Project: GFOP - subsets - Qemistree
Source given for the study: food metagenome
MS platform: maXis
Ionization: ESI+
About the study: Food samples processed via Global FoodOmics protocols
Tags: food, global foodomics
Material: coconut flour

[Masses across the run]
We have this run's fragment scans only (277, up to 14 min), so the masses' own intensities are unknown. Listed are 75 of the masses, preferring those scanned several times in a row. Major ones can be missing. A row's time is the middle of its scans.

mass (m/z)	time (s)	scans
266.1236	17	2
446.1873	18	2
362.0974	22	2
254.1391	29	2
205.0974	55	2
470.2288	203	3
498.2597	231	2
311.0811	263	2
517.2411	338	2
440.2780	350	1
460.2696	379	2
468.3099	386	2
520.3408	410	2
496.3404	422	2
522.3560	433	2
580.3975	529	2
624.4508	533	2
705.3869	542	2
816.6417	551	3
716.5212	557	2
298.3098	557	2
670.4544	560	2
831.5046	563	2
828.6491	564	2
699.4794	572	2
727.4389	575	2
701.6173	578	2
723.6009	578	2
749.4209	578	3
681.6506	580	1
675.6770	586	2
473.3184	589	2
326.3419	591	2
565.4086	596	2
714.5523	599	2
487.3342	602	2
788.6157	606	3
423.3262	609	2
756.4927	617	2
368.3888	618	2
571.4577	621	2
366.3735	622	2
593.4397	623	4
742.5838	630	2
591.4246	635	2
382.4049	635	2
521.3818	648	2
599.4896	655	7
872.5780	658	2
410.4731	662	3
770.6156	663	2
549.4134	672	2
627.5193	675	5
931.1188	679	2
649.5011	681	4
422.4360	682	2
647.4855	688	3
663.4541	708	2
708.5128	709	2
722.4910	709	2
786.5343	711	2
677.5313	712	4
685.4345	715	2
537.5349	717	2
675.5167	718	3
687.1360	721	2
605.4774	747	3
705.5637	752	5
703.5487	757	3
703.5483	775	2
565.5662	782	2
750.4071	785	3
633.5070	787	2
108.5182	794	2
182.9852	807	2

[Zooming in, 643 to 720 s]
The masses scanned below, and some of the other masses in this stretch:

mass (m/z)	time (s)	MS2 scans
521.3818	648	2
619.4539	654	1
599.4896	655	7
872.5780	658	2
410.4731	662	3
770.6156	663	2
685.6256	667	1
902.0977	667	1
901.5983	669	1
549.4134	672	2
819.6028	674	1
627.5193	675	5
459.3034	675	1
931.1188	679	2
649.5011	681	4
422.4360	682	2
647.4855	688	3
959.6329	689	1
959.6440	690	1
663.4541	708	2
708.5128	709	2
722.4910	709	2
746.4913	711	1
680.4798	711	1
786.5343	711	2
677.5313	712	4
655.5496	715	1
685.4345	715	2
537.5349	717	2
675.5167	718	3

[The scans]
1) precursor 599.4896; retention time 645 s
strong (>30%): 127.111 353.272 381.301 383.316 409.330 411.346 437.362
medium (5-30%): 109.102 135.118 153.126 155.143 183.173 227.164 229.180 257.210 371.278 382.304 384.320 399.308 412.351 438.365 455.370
Best ion formula, uncertain: C35H67O7+. A better scan would help confirm this.

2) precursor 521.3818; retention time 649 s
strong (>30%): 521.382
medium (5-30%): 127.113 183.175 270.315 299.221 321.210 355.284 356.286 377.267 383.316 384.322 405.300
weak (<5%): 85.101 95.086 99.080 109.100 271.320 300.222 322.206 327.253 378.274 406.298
The ion is C29H54NaO6+. Class: Glycerolipids.
Assigned peaks:
  521.382 precursor
  383.316 C23H43O4+
  377.267 C21H38NaO4+
  355.284 C21H39O4+
  183.175 C12H23O+
  127.113 C8H15O+
  99.080 C6H11O+
  95.086 C7H11+
  85.101 C6H13+

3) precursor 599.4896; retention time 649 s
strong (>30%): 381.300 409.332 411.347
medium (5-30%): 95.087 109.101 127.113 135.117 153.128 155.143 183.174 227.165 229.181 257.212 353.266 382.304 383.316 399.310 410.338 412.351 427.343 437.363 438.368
Best ion formula, uncertain: C35H67O7+.
Assigned peaks:
  437.363 C27H49O4+
  427.343 C25H47O5+
  411.347 C25H47O4+
  409.332 C25H45O4+
  399.310 C23H43O5+
  383.316 C23H43O4+
  381.300 C23H41O4+
  257.212 C15H29O3+
  229.181 C13H25O3+
  227.165 C13H23O3+
  183.174 C12H23O+
  155.143 C10H19O+
  153.128 C10H17O+
  135.117 C10H15+
  127.113 C8H15O+
  109.101 C8H13+

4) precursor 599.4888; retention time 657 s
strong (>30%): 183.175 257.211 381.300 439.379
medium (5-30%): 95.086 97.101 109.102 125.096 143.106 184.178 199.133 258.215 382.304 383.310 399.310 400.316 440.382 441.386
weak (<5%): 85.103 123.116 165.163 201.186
Best ion formula, uncertain: C35H67O7+.
Assigned peaks:
  439.379 C27H51O4+
  399.310 C23H43O5+
  381.300 C23H41O4+
  257.211 C15H29O3+
  199.133 C11H19O3+
  183.175 C12H23O+
  165.163 C12H21+
  143.106 C8H15O2+
  125.096 C8H13O+
  109.102 C8H13+
  97.101 C7H13+
  95.086 C7H11+

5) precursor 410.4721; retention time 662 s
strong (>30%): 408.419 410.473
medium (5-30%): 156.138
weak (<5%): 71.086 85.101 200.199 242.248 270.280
Best ion formula, uncertain: C28H60N+. A better scan would help confirm this.

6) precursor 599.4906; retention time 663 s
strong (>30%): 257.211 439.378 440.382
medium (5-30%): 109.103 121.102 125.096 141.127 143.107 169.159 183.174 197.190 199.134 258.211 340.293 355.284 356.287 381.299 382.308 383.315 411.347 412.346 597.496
Best ion formula, uncertain: C35H67O7+.
Assigned peaks:
  439.378 C27H51O4+
  411.347 C25H47O4+
  257.211 C15H29O3+
  199.134 C11H19O3+
  197.190 C13H25O+
  183.174 C12H23O+
  169.159 C11H21O+
  143.107 C8H15O2+
  125.096 C8H13O+
  121.102 C9H13+

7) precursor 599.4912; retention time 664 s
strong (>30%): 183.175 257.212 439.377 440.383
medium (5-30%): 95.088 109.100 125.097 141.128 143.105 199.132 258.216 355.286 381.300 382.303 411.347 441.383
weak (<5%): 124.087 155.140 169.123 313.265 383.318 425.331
The ion is C35H67O7+. Class: Glycerolipids.
Assigned peaks:
  411.347 C25H47O4+
  381.300 C23H41O4+
  257.212 C15H29O3+
  183.175 C12H23O+
  169.123 C10H17O2+
  141.128 C9H17O+
  125.097 C8H13O+
  109.100 C8H13+

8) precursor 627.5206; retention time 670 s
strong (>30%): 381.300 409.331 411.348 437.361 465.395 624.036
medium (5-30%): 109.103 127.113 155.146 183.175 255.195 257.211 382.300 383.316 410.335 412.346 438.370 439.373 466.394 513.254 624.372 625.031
Best ion formula, uncertain: C37H71O7+. A better scan would help confirm this.

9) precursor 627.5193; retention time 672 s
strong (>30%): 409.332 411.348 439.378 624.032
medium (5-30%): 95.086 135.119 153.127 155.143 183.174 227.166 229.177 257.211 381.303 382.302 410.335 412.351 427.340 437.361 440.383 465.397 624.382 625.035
Best ion formula, uncertain: C37H71O7+.
Assigned peaks:
  439.378 C27H51O4+
  411.348 C25H47O4+
  409.332 C25H45O4+
  257.211 C15H29O3+
  227.166 C13H23O3+
  183.174 C12H23O+
  155.143 C10H19O+
  153.127 C10H17O+
  95.086 C7H11+

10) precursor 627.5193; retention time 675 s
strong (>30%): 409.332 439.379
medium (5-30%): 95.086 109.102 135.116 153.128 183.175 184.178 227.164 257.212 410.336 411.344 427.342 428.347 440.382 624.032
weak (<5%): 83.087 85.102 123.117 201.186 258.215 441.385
Best ion formula, uncertain: C37H71O7+.
Assigned peaks:
  439.379 C27H51O4+
  427.342 C25H47O5+
  409.332 C25H45O4+
  257.212 C15H29O3+
  227.164 C13H23O3+
  183.175 C12H23O+
  153.128 C10H17O+
  135.116 C10H15+
  95.086 C7H11+

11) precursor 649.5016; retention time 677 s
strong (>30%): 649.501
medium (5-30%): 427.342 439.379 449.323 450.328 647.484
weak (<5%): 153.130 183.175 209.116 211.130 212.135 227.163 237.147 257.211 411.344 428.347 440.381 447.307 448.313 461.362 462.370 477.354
Best ion formula, uncertain: C37H70NaO7+. Another ion of the same compound would help confirm this.

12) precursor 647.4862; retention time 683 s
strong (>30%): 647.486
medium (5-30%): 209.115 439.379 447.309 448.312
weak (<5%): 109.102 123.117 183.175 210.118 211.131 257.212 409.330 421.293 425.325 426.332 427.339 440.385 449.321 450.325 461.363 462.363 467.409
Best ion formula, uncertain: C37H68NaO7+.
Assigned peaks:
  647.486 precursor
  461.363 C29H49O4+
  447.309 C25H44NaO5+
  439.379 C27H51O4+
  425.325 C23H46NaO5+
  409.330 C23H46NaO4+
  209.115 C10H18NaO3+
  183.175 C12H23O+
  123.117 C9H15+
  109.102 C8H13+

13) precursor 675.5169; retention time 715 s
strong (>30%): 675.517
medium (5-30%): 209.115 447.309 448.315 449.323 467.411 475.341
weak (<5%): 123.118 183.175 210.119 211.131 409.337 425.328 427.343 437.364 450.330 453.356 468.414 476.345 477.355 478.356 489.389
Best ion formula, uncertain: C39H72NaO7+.
Assigned peaks:
  675.517 precursor
  477.355 C27H50NaO5+
  475.341 C27H48NaO5+
  467.411 C29H55O4+
  453.356 C25H50NaO5+
  449.323 C25H46NaO5+
  447.309 C25H44NaO5+
  437.364 C27H49O4+
  427.343 C25H47O5+
  425.328 C25H45O5+
  211.131 C10H20NaO3+
  209.115 C10H18NaO3+
  183.175 C12H23O+
  123.118 C9H15+

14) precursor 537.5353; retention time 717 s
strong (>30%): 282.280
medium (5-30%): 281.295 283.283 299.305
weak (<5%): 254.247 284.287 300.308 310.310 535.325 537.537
[M+H]+ of C34H68N2O2; a weak lead is N-[2-(hexadecanoylamino)ethyl]hexadecanamide, CCCCCCCCCCCCCCCC(=O)NCCNC(=O)CCCCCCCCCCCCCCC or something close to it. Class: Fatty Acyls.
Assigned peaks:
  537.537 precursor
  299.305 C18H39N2O+
  282.280 C18H36NO+

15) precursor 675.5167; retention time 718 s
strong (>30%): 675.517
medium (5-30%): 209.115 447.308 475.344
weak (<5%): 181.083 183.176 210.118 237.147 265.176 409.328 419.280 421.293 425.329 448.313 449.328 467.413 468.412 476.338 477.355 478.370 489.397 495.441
Best ion formula, uncertain: C39H72NaO7+. A better scan would help confirm this.

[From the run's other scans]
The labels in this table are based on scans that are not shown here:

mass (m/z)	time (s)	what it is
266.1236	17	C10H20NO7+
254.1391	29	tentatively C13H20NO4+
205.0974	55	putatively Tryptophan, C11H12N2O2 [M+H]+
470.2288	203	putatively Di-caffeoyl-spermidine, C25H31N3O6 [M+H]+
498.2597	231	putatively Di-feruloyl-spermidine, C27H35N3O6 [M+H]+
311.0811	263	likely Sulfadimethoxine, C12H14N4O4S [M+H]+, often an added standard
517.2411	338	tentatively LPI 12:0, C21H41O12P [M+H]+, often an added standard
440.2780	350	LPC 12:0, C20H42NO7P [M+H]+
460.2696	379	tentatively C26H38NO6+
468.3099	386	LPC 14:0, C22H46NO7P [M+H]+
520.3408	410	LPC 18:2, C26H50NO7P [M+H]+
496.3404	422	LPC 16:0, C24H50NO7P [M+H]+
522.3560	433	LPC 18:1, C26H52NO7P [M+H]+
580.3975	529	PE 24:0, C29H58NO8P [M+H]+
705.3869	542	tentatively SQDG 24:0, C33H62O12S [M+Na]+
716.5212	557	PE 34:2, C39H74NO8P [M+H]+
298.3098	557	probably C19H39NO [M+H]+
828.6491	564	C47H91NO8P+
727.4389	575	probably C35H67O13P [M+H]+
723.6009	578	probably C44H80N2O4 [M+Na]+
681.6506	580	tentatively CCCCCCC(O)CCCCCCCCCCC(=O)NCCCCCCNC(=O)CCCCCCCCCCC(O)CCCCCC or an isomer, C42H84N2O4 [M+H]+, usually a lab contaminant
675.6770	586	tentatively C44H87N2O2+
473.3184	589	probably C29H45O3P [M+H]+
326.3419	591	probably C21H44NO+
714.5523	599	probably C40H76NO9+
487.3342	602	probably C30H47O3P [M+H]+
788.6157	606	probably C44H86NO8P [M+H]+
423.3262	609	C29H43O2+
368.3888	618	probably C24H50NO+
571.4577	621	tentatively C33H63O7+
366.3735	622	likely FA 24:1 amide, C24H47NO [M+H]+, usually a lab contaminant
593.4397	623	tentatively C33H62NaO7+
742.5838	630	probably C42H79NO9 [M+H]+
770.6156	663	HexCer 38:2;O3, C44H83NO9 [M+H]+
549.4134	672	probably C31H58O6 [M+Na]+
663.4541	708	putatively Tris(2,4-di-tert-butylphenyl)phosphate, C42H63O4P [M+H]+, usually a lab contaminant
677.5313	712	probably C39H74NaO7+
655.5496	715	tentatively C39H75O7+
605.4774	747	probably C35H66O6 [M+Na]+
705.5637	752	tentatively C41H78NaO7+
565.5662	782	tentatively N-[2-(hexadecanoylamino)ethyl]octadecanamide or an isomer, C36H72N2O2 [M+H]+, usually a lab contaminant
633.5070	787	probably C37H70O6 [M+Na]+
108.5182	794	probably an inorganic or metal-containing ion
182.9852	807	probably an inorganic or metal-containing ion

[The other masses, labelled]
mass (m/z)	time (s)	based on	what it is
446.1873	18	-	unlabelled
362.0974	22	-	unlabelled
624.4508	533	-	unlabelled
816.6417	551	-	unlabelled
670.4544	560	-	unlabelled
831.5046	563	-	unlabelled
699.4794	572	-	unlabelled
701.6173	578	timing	probably [M+H]+ of the molecule that gives 723.6009 (C44H80N2O4)
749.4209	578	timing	probably [M+Na]+ of the molecule that gives 727.4389 (C35H67O13P)
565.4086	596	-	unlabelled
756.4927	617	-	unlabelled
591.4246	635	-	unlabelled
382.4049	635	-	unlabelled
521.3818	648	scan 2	C29H54NaO6+
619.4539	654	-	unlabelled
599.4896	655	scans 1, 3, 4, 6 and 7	tentatively C35H67O7+
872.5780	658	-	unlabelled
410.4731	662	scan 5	tentatively C28H60N+
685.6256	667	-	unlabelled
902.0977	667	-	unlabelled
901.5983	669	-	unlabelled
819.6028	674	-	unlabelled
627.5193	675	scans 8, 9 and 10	tentatively C37H71O7+
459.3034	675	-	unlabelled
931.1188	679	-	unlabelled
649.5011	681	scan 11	tentatively C37H70NaO7+
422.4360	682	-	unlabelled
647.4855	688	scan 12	tentatively C37H68NaO7+
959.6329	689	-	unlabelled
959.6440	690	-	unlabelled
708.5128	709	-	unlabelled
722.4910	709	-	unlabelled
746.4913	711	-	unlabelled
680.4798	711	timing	probably [M+NH4]+ of the molecule that gives 663.4541 (putatively Tris(2,4-di-tert-butylphenyl)phosphate), usually a lab contaminant
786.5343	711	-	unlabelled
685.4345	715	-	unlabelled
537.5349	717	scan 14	tentatively N-[2-(hexadecanoylamino)ethyl]hexadecanamide or an isomer, C34H68N2O2 [M+H]+, usually a lab contaminant
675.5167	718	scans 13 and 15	tentatively C39H72NaO7+
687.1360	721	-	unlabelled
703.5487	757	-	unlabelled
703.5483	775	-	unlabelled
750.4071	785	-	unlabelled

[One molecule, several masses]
- At 575 s, 2 masses probably come from one molecule, C35H67O13P: 727.4389 [M+H]+ and 749.4209 [M+Na]+.
- At 578 s, 2 masses probably come from one molecule, C44H80N2O4: 723.6009 [M+Na]+ and 701.6173 [M+H]+.
- At 708 s, 2 masses probably come from one molecule, putatively Tris(2,4-di-tert-butylphenyl)phosphate (C42H63O4P), usually a lab contaminant: 663.4541 [M+H]+ and 680.4798 [M+NH4]+.